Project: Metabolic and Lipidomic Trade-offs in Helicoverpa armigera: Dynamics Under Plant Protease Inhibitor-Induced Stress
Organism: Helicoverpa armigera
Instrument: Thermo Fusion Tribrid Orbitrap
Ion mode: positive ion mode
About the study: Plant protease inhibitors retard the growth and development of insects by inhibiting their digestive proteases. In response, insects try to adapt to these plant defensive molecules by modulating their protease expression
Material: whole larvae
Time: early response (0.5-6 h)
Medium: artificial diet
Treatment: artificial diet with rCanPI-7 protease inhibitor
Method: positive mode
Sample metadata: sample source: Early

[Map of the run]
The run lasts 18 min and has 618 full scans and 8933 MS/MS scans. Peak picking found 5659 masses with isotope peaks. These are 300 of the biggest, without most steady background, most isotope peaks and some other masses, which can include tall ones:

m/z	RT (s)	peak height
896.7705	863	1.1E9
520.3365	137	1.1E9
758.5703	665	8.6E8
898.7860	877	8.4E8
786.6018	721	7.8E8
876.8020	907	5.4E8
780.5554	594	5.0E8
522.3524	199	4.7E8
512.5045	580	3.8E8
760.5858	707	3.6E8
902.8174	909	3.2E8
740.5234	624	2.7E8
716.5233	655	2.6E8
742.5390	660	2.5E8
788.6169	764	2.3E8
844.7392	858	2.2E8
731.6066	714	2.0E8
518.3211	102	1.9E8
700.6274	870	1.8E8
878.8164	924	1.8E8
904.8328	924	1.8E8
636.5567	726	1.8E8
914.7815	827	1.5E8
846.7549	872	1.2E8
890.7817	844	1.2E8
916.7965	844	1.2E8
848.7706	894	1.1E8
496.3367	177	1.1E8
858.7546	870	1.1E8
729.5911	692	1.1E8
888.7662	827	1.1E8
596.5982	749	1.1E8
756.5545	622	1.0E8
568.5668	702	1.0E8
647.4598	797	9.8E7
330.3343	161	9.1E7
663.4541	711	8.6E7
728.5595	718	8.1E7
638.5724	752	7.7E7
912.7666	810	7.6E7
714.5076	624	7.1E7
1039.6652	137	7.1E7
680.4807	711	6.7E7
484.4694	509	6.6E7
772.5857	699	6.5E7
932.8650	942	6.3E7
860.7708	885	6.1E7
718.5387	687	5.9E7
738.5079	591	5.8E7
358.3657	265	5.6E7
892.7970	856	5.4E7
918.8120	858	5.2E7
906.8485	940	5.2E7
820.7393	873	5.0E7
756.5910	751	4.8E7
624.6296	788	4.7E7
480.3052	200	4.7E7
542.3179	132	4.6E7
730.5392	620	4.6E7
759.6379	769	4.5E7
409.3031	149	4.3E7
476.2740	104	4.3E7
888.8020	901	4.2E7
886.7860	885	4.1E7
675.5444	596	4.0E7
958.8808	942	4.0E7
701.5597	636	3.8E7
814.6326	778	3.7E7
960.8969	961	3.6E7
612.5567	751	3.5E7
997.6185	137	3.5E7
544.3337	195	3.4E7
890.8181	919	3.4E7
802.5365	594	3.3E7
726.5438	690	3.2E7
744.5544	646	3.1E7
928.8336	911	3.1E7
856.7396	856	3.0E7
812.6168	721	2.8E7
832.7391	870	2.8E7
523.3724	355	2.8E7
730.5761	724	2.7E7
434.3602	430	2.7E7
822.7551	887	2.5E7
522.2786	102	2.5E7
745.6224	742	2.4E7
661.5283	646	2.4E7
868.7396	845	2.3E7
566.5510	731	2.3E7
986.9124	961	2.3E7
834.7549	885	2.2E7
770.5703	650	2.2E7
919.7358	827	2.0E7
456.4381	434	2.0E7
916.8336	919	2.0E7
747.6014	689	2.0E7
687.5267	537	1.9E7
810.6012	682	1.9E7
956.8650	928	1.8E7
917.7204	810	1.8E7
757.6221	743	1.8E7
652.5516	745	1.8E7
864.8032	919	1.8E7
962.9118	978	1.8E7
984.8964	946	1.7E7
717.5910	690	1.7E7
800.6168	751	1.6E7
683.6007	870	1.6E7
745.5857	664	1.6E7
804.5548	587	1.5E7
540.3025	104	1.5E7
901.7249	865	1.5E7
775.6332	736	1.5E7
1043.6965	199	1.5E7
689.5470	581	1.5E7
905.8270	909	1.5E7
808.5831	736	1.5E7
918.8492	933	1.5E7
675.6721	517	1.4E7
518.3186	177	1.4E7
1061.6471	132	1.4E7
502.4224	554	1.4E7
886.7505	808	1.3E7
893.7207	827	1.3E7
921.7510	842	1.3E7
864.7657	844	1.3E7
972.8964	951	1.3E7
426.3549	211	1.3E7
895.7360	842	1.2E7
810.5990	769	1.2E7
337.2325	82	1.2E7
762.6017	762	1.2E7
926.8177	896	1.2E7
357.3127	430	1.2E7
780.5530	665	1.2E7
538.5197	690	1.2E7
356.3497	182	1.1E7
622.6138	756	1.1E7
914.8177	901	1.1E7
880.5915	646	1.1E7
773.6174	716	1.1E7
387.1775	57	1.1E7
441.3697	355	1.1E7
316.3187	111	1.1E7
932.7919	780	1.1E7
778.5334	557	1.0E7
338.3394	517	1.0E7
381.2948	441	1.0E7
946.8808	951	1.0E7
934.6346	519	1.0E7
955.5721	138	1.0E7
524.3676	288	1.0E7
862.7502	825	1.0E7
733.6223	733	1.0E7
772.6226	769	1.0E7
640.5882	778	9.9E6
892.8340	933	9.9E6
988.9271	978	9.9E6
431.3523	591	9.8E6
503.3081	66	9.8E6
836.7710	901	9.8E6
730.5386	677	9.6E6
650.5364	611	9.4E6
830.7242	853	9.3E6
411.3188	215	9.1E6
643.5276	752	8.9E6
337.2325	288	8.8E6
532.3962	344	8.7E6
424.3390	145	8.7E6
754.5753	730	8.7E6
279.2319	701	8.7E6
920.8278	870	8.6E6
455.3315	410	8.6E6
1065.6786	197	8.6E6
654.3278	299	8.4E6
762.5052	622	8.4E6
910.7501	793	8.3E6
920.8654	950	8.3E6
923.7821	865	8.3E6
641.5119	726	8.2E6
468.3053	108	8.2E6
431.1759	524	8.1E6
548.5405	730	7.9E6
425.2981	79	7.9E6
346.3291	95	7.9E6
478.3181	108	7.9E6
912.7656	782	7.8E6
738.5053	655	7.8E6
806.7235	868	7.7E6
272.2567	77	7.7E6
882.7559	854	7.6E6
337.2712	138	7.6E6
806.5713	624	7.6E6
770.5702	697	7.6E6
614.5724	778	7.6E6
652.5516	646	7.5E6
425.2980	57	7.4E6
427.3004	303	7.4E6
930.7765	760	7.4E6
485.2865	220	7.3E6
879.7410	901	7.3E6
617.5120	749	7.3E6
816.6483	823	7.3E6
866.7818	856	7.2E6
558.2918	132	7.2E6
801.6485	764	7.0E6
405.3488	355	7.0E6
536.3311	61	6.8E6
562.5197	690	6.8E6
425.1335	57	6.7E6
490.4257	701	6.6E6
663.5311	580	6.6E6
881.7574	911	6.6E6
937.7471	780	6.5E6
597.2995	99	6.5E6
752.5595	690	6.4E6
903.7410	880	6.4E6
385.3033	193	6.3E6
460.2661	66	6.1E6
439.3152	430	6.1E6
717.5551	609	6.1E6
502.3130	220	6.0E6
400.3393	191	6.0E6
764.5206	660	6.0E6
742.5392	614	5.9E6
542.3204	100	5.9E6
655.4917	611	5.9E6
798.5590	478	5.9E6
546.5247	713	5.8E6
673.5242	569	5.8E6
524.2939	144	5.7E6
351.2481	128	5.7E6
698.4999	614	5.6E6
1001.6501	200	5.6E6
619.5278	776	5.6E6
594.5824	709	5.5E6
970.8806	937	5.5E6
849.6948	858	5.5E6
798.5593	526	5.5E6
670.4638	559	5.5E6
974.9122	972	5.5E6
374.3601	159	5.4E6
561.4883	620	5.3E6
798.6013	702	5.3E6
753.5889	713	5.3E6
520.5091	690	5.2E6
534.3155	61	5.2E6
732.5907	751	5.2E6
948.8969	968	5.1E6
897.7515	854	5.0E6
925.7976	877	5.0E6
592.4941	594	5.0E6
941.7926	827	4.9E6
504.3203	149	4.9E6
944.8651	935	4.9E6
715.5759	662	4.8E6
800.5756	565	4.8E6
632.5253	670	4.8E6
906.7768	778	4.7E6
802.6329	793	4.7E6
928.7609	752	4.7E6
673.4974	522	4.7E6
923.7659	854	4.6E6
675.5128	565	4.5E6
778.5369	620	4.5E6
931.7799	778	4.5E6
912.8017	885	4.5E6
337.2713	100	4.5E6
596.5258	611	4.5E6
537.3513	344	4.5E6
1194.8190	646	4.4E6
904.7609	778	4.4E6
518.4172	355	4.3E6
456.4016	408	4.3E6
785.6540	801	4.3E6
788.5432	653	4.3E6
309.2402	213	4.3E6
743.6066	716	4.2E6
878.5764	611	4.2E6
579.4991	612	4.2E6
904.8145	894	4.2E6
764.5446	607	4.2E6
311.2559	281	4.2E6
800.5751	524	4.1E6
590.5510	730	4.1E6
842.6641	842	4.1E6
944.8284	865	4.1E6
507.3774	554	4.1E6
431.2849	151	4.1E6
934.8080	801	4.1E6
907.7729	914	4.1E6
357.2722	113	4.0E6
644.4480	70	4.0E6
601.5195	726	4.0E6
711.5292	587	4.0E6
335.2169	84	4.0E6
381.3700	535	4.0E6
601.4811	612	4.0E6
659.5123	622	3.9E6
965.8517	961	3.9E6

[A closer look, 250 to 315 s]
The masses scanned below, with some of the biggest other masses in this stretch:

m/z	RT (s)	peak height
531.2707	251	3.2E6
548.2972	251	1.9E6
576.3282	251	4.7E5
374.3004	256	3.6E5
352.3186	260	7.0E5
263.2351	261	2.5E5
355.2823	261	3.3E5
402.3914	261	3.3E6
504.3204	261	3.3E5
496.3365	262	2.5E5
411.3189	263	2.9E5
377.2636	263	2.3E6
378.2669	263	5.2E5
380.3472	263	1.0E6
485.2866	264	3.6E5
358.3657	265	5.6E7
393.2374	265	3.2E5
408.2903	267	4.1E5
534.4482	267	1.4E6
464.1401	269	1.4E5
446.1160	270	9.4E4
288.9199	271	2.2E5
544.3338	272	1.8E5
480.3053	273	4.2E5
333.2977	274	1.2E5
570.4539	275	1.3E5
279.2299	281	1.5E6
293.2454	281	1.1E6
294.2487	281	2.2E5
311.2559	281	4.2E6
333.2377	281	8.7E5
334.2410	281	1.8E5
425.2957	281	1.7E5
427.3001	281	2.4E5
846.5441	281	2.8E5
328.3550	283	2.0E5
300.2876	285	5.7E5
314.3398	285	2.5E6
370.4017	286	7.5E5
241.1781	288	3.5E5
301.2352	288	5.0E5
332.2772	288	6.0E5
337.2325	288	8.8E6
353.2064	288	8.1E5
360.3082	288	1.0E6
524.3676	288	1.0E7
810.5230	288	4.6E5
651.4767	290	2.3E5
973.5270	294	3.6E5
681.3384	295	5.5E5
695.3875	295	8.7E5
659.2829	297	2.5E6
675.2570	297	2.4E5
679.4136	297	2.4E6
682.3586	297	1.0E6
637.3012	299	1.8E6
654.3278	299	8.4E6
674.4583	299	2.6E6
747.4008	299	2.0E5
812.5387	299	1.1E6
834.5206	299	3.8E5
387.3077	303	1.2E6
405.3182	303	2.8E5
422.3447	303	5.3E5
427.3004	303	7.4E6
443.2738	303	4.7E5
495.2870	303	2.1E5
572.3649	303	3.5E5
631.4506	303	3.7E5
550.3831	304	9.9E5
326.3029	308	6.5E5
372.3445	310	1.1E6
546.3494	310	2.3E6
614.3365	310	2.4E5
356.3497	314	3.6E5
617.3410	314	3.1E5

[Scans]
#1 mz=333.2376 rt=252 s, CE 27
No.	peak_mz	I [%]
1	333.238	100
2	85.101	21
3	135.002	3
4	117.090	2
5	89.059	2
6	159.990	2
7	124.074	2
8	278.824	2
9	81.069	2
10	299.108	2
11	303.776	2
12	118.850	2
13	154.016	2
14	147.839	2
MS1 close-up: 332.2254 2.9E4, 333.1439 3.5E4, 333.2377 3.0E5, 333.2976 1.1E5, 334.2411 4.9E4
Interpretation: Likely formula C19H34O3 ([M+Na]+, ion C19H34NaO3+). Likely class: Fatty Acyls. Another ion of the same compound would help confirm this.
Peaks: 333.238: C19H34NaO3+ (precursor); 117.090: C6H13O2+; 85.101: C6H13+; 81.069: C6H9+

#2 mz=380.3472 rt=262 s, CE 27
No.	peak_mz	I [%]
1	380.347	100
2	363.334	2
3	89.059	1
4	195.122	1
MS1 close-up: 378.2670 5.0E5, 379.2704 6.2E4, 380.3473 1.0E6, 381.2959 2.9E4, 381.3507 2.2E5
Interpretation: The ion is C22H47NNaO2+. Another ion of the same compound would help confirm this.

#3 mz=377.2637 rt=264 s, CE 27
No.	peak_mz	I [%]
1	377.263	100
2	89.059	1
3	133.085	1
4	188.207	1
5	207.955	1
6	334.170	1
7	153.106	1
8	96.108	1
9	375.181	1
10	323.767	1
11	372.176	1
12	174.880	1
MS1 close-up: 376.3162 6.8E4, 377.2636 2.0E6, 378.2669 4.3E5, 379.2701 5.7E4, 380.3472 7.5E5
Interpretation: Best ion formula, uncertain: C21H38NaO4+. Another ion of the same compound would help confirm this.

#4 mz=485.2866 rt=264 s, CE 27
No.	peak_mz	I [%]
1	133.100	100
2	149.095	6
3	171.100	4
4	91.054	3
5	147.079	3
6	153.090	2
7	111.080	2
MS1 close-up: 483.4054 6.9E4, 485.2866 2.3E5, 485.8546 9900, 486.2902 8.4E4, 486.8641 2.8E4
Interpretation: C29H40O6, [M+H]+: CCCc1ccc(C2OC(C(O)CO)C3OC(c4ccc(CCC)cc4)OC(CCC)C3O2)cc1 or an isomer (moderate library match).
Peaks: 153.090: C9H13O2+; 149.095: C10H13O+; 147.079: C10H11O+; 133.100: C10H13+; 111.080: C7H11O+; 91.054: C7H7+

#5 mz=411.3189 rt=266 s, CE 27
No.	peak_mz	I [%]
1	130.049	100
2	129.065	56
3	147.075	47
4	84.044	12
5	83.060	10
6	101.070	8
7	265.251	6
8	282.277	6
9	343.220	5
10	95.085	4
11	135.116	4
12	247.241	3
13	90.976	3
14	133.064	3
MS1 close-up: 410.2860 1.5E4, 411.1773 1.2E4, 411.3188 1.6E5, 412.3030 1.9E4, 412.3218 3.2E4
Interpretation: Likely formula C23H42N2O4 ([M+H]+, ion C23H43N2O4+).
Peaks: 282.277: C18H36NO+ loss of C5H7NO3; 265.251: C18H33O+ loss of C5H10N2O3; 147.075: C5H11N2O3+; 135.116: C10H15+; 130.049: C5H8NO3+; 129.065: C5H9N2O2+; 101.070: C4H9N2O+; 95.085: C7H11+; 84.044: C4H6NO+; 83.060: C4H7N2+

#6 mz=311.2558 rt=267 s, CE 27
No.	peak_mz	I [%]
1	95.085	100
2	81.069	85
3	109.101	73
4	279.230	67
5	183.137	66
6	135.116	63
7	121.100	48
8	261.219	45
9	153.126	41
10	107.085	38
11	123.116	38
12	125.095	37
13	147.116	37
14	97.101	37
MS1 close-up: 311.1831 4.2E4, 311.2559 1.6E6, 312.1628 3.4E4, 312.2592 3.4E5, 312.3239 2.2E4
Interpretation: This mass peaks at the same time as that of scan 1, and together they fit one molecule, C19H34O3, as [M+Na]+ there and [M+H]+ here. The ion is then C19H35O3+.
Peaks: 279.230: C18H31O2+ loss of CH4O; 261.219: C18H29O+; 183.137: C11H19O2+ loss of C8H16O; 153.126: C10H17O+ loss of C9H18O2; 147.116: C11H15+; 135.116: C10H15+ loss of C9H20O3; 125.095: C8H13O+ loss of C11H22O2; 123.116: C9H15+ loss of C10H20O3; 121.100: C9H13+ loss of C10H22O3; 109.101: C8H13+; 107.085: C8H11+; 97.101: C7H13+; 95.085: C7H11+; 81.069: C6H9+

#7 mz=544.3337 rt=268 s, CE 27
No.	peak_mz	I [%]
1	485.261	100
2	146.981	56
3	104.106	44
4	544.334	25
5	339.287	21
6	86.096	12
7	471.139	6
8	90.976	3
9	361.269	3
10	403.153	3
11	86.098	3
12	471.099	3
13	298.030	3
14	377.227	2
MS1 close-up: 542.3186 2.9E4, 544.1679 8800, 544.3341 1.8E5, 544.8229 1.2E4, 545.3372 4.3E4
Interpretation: Lipid LPC 18:1 (C26H52NO7P, [M+Na]+), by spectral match.
Peaks: 544.334: C26H52NNaO7P+ (precursor); 485.261: C23H43NaO7P+ loss of C3H9N; 146.981: C2H5NaO4P+; 104.106: C5H14NO+; 86.096: C5H12N+

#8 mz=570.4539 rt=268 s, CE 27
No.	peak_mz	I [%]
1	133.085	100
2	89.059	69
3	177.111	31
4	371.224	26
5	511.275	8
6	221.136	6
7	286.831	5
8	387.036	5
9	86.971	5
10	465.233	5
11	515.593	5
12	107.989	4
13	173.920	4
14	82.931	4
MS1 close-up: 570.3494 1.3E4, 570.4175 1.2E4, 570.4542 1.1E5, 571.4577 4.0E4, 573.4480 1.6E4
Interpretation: Likely formula C29H60O9 ([M+NH4]+, ion C29H64NO9+).
Ranked candidates for C29H60O9 [M+NH4]+: CCCCCCCCCCCC(C)OCCOCCOCCOCCOCCOCCOCCOCCO 0.26; CCCCCCCCCCCCCOCCOCCOCCOCCOCCOCCOCCOCCO 0.14; CCCCCCCCCCC(CC)OCCOCCOCCOCCOCCOCCOCCOCCO (in silico) 0.04; CCCCCCC(CCCCCC)OCCOCCOCCOCCOCCOCCOCCOCCO (in silico) 0.03; other 0.53
Peaks: 371.224: C16H35O9+ loss of C13H29N; 221.136: C10H21O5+; 177.111: C8H17O4+; 133.085: C6H13O3+; 89.059: C4H9O2+

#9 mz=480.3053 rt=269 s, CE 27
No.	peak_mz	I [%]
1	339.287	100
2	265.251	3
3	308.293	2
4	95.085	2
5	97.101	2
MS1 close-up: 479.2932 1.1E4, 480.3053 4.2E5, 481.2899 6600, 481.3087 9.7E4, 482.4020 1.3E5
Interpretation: The ion is C23H47NO7P+.
Peaks: 339.287: C21H39O3+ loss of C2H8NO4P

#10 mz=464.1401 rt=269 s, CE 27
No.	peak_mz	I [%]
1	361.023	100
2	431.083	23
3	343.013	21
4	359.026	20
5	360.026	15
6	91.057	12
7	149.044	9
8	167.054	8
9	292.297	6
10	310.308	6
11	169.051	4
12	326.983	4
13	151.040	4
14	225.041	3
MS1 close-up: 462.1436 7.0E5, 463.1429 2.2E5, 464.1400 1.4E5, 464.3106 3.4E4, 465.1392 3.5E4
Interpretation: No confident formula. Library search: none.

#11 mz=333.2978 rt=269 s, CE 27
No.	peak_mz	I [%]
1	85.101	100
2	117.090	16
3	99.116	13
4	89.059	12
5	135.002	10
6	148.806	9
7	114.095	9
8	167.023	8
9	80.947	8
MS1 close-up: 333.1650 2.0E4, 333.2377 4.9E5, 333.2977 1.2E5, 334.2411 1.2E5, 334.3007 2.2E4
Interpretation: Likely formula C19H40O4 ([M+H]+, ion C19H41O4+).
Ranked candidates for C19H40O4 [M+H]+: 1-[1-(1-decoxypropan-2-yloxy)propan-2-yloxy]propan-2-ol, CCCCCCCCCCOCC(C)OCC(C)OCC(C)O 0.26; 2-[2-(2-tridecoxyethoxy)ethoxy]ethanol, CCCCCCCCCCCCCOCCOCCOCCO 0.11; CC(CO)OCC(C)OCC(C)OC(C)(C)C(C)CC(C)(C)C 0.03; other 0.60
Peaks: 117.090: C6H13O2+; 99.116: C7H15+; 85.101: C6H13+

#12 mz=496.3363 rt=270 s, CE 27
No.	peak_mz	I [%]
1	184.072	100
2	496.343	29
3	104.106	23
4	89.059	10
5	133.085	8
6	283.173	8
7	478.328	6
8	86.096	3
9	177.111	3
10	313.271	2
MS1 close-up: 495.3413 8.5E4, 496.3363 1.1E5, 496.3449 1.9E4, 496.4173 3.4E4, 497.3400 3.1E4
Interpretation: [M]+ of LPC 16:0, C24H51NO7P; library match, given at the level the spectrum supports.
Peaks: 478.328: C24H49NO6P+ loss of H2O; 313.271: C19H37O3+ loss of C5H14NO4P; 184.072: C5H15NO4P+; 104.106: C5H14NO+; 86.096: C5H12N+

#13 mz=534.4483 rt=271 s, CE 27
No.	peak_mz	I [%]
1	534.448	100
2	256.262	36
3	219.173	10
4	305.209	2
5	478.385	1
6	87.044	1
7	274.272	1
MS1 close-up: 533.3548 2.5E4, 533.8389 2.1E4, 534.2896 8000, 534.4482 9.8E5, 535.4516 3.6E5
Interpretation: Best ion formula, uncertain: C33H60NO4+. Likely class: Fatty Acyls.
Ranked candidates for C33H59NO4 [M+H]+: CCCCCCCCCCCCN(CCO)CCOC(=O)CCc1cc(C(C)(C)C)c(O)c(C(C)(C)C)c1 (in silico) 0.10; other 0.90
Peaks: 534.448: C33H60NO4+ (precursor); 305.209: C19H29O3+; 256.262: C16H34NO+; 219.173: C15H23O+

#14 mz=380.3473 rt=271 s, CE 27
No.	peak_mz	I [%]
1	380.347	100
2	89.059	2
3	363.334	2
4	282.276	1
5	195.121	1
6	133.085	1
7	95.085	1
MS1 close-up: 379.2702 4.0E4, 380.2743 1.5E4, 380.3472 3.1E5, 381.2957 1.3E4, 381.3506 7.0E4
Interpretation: The ion is C22H47NNaO2+. Another ion of the same compound would help confirm this.
Peaks: 380.347: C22H47NNaO2+ (precursor); 282.276: C18H36NO+; 95.085: C7H11+

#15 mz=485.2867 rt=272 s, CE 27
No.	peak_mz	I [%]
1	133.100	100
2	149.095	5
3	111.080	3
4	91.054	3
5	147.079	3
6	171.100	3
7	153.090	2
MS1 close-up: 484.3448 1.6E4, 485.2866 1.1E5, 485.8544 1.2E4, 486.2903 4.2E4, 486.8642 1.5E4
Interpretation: Level 3: C29H40O6 | [M+H]+ | C1(c2ccc(CCC)cc2)OC(C(O)CO)C2OC(c3ccc(CCC)cc3)OC(CCC)C2O1 or isomer.
Peaks: 153.090: C9H13O2+; 149.095: C10H13O+; 147.079: C10H11O+; 133.100: C10H13+; 111.080: C7H11O+; 91.054: C7H7+

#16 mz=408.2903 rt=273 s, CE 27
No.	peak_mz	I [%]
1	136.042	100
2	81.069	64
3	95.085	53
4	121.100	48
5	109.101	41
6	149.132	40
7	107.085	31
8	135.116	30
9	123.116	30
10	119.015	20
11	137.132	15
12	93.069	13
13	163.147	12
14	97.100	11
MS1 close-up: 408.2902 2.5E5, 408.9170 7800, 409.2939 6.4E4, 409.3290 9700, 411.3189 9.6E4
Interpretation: Likely formula C24H41NO2S ([M+H]+, ion C24H42NO2S+).
Ranked candidates for C24H41NO2S [M+H]+: COC(=O)C(N)CSCC=C(C)CCC=C(C)CCC=C(C)CCC=C(C)C 0.37; COC(=O)C(CS)NCC=C(C)CCC=C(C)CCC=C(C)CCC=C(C)C 0.04; COC(=O)C(N)CSC(C=C(C)CCC=C(C)C)CC=C(C)CCC=C(C)C 0.03; other 0.56
Peaks: 163.147: C12H19+; 149.132: C11H17+; 137.132: C10H17+; 136.042: C4H10NO2S+; 135.116: C10H15+; 123.116: C9H15+; 121.100: C9H13+; 119.015: C4H7O2S+; 109.101: C8H13+; 107.085: C8H11+; 97.100: C7H13+; 95.085: C7H11+; 93.069: C7H9+; 81.069: C6H9+

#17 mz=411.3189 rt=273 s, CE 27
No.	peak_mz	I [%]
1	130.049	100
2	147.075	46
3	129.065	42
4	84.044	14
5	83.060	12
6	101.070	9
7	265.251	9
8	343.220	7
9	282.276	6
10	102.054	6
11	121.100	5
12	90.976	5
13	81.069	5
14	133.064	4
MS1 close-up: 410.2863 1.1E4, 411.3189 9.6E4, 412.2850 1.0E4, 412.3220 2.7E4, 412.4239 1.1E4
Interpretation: Likely formula C23H42N2O4 ([M+H]+, ion C23H43N2O4+).
Peaks: 282.276: C18H36NO+ loss of C5H7NO3; 265.251: C18H33O+ loss of C5H10N2O3; 147.075: C5H11N2O3+; 130.049: C5H8NO3+; 129.065: C5H9N2O2+; 121.100: C9H13+; 102.054: C4H8NO2+; 101.070: C4H9N2O+; 84.044: C4H6NO+; 83.060: C4H7N2+; 81.069: C6H9+

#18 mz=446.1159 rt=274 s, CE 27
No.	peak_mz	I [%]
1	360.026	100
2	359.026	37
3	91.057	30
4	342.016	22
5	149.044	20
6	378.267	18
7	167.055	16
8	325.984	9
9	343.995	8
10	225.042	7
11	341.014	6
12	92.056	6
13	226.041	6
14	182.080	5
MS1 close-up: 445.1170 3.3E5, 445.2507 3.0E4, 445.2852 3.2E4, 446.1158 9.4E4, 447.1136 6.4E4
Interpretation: No confident formula. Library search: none. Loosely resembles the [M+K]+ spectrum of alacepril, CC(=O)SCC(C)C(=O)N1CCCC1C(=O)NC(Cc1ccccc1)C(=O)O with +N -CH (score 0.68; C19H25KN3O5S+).

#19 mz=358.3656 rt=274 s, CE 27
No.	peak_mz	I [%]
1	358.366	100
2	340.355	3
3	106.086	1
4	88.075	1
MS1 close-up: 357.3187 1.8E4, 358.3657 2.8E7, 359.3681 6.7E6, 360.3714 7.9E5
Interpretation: The ion is C22H48NO2+.
Peaks: 358.366: C22H48NO2+ (precursor); 340.355: C22H46NO+ loss of H2O

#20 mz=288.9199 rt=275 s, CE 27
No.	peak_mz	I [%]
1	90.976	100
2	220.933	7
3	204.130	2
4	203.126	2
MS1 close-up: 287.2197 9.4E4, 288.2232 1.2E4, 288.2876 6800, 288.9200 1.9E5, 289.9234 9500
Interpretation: Reads as inorganic or metal-containing ion. A better scan would help confirm this.

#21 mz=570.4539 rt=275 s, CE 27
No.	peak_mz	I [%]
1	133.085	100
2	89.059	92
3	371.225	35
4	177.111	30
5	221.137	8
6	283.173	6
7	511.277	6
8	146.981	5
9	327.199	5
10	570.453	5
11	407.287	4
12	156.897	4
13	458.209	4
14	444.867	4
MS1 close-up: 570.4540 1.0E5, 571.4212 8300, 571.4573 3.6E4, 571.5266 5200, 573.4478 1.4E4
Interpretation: Likely formula C29H60O9 ([M+NH4]+, ion C29H64NO9+).
Ranked candidates for C29H60O9 [M+NH4]+: CCCCCCCCCCCC(C)OCCOCCOCCOCCOCCOCCOCCOCCO 0.26; CCCCCCCCCCCCCOCCOCCOCCOCCOCCOCCOCCOCCO 0.14; CCCCCCCCCCC(CC)OCCOCCOCCOCCOCCOCCOCCOCCO (in silico) 0.04; CCCCCCC(CCCCCC)OCCOCCOCCOCCOCCOCCOCCOCCO (in silico) 0.03; other 0.53
Peaks: 570.453: C29H64NO9+ (precursor); 371.225: C16H35O9+ loss of C13H29N; 327.199: C14H31O8+; 283.173: C12H27O7+; 221.137: C10H21O5+; 177.111: C8H17O4+; 133.085: C6H13O3+; 89.059: C4H9O2+

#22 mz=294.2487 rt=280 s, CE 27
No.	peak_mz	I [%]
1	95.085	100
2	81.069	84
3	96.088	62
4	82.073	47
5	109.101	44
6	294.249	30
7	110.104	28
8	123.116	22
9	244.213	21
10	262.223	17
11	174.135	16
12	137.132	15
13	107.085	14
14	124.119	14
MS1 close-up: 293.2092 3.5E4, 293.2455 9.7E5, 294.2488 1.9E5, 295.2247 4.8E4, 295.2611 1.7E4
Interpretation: Likely formula C19H32O2 ([M+H]+, ion C19H33O2+). The selected precursor is its M+1 isotope peak.

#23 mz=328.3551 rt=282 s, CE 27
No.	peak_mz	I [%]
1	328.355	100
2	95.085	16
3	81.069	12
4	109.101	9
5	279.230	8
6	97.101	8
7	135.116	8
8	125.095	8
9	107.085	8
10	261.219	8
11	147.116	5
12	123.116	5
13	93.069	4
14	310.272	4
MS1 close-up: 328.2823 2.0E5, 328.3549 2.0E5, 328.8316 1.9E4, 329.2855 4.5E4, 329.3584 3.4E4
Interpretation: Ranked ion formulas (unconfirmed): C21H46NO+, score 0.65. The first would be C21H45NO as [M+H]+. If C21H46NO+: fragments: 123.116 C9H15+, 109.101 C8H13+, 97.101 C7H13+, 95.085 C7H11+, 81.069 C6H9+. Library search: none. The spectrum may be mixed.

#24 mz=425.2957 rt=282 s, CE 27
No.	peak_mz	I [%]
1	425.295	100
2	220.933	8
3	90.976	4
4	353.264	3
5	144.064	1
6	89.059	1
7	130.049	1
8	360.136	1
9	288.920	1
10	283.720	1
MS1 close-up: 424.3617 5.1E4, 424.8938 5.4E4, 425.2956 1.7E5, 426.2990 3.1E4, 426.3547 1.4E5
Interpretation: Small ions: 144.064 C6H10NO3+, 89.059 C4H9O2+. No confident formula. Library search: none.

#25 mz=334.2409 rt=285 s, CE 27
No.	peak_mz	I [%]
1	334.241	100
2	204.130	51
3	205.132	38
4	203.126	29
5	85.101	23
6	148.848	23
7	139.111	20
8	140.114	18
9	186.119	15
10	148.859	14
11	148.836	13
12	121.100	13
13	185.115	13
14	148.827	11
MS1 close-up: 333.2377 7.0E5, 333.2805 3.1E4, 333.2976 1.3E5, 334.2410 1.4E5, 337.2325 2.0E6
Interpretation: Small ions: 121.100 C9H13+, 85.101 C6H13+. No confident formula. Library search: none.

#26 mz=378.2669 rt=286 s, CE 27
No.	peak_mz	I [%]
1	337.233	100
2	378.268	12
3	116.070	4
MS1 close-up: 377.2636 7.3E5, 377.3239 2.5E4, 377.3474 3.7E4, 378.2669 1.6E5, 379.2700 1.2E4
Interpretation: Ranked ion formulas (unconfirmed): C22H36NO4+, score 0.22. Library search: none.

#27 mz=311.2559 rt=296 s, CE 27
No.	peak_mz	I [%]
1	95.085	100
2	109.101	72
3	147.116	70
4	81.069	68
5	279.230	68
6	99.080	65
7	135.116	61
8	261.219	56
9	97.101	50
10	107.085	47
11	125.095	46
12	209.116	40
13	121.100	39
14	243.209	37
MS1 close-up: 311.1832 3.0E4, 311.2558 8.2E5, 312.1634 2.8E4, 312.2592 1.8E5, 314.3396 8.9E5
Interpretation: This mass peaks at the same time as that of scan 1, and the two masses fit one molecule, C19H34O3, as [M+Na]+ there and [M+H]+ here. That would make the ion C19H35O3+.
Peaks: 279.230: C18H31O2+ loss of CH4O; 261.219: C18H29O+; 243.209: C18H27+; 147.116: C11H15+; 135.116: C10H15+ loss of C9H20O3; 125.095: C8H13O+ loss of C11H22O2; 121.100: C9H13+ loss of C10H22O3; 109.101: C8H13+; 107.085: C8H11+; 99.080: C6H11O+; 97.101: C7H13+; 95.085: C7H11+; 81.069: C6H9+

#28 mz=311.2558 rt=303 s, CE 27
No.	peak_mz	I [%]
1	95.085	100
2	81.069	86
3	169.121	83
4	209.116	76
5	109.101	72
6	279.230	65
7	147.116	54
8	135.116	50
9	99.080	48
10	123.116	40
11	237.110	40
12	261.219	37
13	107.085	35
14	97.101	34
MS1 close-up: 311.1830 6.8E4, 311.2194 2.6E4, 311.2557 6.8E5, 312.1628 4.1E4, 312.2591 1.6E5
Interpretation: This mass peaks at the same time as that of scan 1, and the two masses fit one molecule, C19H34O3, as [M+Na]+ there and [M+H]+ here. So this ion is probably C19H35O3+.
Peaks: 279.230: C18H31O2+ loss of CH4O; 261.219: C18H29O+; 169.121: C10H17O2+ loss of C9H18O; 147.116: C11H15+; 135.116: C10H15+ loss of C9H20O3; 123.116: C9H15+ loss of C10H20O3; 109.101: C8H13+; 107.085: C8H11+; 99.080: C6H11O+; 97.101: C7H13+; 95.085: C7H11+; 81.069: C6H9+

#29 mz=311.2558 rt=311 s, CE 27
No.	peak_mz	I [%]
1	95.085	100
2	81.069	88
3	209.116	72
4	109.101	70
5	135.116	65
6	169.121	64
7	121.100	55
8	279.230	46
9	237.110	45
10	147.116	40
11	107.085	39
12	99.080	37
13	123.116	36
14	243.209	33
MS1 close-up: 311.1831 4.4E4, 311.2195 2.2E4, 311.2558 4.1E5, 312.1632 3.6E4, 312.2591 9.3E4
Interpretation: This mass peaks at the same time as that of scan 1, and the two masses fit one molecule, C19H34O3, as [M+Na]+ there and [M+H]+ here. So this ion is probably C19H35O3+.
Peaks: 279.230: C18H31O2+ loss of CH4O; 243.209: C18H27+; 169.121: C10H17O2+ loss of C9H18O; 147.116: C11H15+; 135.116: C10H15+ loss of C9H20O3; 123.116: C9H15+ loss of C10H20O3; 121.100: C9H13+ loss of C10H22O3; 109.101: C8H13+; 107.085: C8H11+; 99.080: C6H11O+; 95.085: C7H11+; 81.069: C6H9+

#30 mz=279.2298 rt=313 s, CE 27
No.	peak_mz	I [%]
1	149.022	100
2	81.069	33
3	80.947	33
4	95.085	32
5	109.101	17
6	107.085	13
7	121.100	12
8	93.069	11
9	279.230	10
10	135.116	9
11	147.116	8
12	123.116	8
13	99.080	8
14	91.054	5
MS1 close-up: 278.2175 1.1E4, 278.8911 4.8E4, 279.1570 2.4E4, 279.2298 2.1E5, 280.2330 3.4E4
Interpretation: The ion is C18H31O2+. Much of the strong signal is not assigned to this ion.

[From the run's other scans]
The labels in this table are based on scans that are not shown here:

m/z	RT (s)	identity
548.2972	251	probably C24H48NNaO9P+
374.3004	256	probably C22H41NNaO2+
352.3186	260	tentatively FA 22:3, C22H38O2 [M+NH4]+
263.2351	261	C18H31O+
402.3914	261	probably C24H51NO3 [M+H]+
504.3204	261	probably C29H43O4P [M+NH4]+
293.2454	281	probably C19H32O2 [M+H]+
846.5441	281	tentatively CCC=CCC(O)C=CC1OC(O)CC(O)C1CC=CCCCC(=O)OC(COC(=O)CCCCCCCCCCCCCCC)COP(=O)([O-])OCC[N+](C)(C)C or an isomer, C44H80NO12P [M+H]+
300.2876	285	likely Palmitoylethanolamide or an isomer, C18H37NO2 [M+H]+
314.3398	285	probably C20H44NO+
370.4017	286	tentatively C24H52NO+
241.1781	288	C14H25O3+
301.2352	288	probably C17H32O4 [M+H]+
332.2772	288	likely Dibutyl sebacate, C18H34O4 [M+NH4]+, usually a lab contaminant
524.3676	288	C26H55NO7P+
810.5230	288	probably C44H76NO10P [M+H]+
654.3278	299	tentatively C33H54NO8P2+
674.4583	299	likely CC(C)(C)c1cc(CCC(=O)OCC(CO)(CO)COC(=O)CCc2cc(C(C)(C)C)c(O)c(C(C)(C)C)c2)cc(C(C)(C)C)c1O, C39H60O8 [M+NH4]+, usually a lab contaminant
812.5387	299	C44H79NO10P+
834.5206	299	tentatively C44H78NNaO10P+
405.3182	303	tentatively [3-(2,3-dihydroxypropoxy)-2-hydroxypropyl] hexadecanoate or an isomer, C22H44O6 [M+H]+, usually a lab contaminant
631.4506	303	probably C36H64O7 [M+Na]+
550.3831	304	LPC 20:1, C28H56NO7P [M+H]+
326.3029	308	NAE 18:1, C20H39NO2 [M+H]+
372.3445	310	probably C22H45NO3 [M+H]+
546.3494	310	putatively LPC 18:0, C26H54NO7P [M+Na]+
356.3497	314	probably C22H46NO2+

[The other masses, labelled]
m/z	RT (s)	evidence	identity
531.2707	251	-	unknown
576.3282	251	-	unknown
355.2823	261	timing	probably [M+H]+ of the molecule that gives 377.2636 (tentatively C21H38O4)
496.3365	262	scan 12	putatively LPC 16:0, C24H51NO7P [M]+
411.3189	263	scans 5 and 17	probably C23H42N2O4 [M+H]+
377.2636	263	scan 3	tentatively C21H38NaO4+, which with 355.2823 and 393.2374 fits [M+Na]+ of C21H38O4
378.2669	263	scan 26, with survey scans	probably an isotope peak of 377.2636
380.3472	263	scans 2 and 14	probably C22H47NNaO2+
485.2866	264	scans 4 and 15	tentatively CCCc1ccc(C2OC(C(O)CO)C3OC(c4ccc(CCC)cc4)OC(CCC)C3O2)cc1 or an isomer, C29H40O6 [M+H]+
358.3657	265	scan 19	C22H48NO2+
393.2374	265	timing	probably [M+K]+ of the molecule that gives 377.2636 (tentatively C21H38O4)
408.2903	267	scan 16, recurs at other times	probably C24H41NO2S [M+H]+ (perhaps background, or a peak's tail)
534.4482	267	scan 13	tentatively C33H60NO4+
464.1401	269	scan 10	unknown
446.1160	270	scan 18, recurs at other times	unknown (perhaps background, or a peak's tail)
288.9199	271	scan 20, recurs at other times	probably an inorganic or metal-containing ion (perhaps background, or a peak's tail)
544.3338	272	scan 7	putatively LPC 18:1, C26H52NO7P [M+Na]+
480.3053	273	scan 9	C23H47NO7P+
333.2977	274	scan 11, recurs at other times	probably C19H40O4 [M+H]+ (perhaps background, or a peak's tail)
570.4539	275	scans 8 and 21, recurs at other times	probably C29H60O9 [M+NH4]+ (perhaps background, or a peak's tail)
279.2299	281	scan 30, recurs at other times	probably C18H31O2+ (the spectrum may be mixed) (perhaps background, or a peak's tail)
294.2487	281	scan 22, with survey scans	probably an isotope peak of 293.2454
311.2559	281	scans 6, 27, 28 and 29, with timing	probably [M+H]+ of the molecule that gives 333.2377 (C19H34O3)
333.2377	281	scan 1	probably C19H34O3 [M+Na]+
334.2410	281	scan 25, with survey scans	probably an isotope peak of 333.2377
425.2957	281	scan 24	unknown
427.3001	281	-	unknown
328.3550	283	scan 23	unknown
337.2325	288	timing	probably [M+Na]+ of the molecule that gives 332.2772 (likely Dibutyl sebacate), usually a lab contaminant
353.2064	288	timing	probably [M+K]+ of the molecule that gives 332.2772 (likely Dibutyl sebacate), usually a lab contaminant
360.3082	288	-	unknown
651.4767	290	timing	probably [2M+Na]+ of the molecule that gives 332.2772 (likely Dibutyl sebacate), usually a lab contaminant
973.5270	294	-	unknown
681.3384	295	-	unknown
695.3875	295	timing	probably [M+K]+ of the molecule that gives 674.4583 (C39H60O8), usually a lab contaminant
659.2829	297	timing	probably [M+Na]+ of the molecule that gives 654.3278 (tentatively C33H50O8P2)
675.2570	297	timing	probably [M+K]+ of the molecule that gives 654.3278 (tentatively C33H50O8P2)
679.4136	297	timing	probably [M+Na]+ of the molecule that gives 674.4583 (C39H60O8), usually a lab contaminant
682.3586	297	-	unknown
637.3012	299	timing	probably [M+H]+ of the molecule that gives 654.3278 (tentatively C33H50O8P2)
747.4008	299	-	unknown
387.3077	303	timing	probably [M+H-H2O]+ of the molecule that gives 405.3182 (C22H44O6), usually a lab contaminant
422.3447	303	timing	probably [M+NH4]+ of the molecule that gives 405.3182 (C22H44O6), usually a lab contaminant
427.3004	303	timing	probably [M+Na]+ of the molecule that gives 405.3182 (C22H44O6), usually a lab contaminant
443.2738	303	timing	probably [M+K]+ of the molecule that gives 405.3182 (C22H44O6), usually a lab contaminant
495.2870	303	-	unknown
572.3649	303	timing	probably [M+Na]+ of the molecule that gives 550.3831 (LPC 20:1)
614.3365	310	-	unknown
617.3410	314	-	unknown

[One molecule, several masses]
- At 263 s, 3 masses probably come from one molecule, C21H38O4: 377.2636 [M+Na]+, 355.2823 [M+H]+ and 393.2374 [M+K]+.
- At 281 s, 2 masses probably come from one molecule, C19H34O3: 333.2377 [M+Na]+ and 311.2559 [M+H]+.
- At 288 s, 4 masses probably come from one molecule, likely Dibutyl sebacate (C18H34O4), usually a lab contaminant: 332.2772 [M+NH4]+, 337.2325 [M+Na]+, 353.2064 [M+K]+ and 651.4767 [2M+Na]+.
- At 299 s, 3 masses probably come from one molecule, likely CC(C)(C)c1cc(CCC(=O)OCC(CO)(CO)COC(=O)CCc2cc(C(C)(C)C)c(O)c(C(C)(C)C)c2)cc(C(C)(C)C)c1O (C39H60O8), usually a lab contaminant: 674.4583 [M+NH4]+, 679.4136 [M+Na]+ and 695.3875 [M+K]+.
- At 299 s, 4 masses probably come from one molecule, C33H50O8P2: 654.3278 [M+NH4]+, 637.3012 [M+H]+, 659.2829 [M+Na]+ and 675.2570 [M+K]+.
- At 303 s, 5 masses probably come from one molecule, tentatively [3-(2,3-dihydroxypropoxy)-2-hydroxypropyl] hexadecanoate or an isomer (C22H44O6), usually a lab contaminant: 405.3182 [M+H]+, 427.3004 [M+Na]+, 422.3447 [M+NH4]+, 443.2738 [M+K]+ and 387.3077 [M+H-H2O]+.
- At 304 s, 2 masses probably come from one molecule, LPC 20:1 (C28H56NO7P): 550.3831 [M+H]+ and 572.3649 [M+Na]+.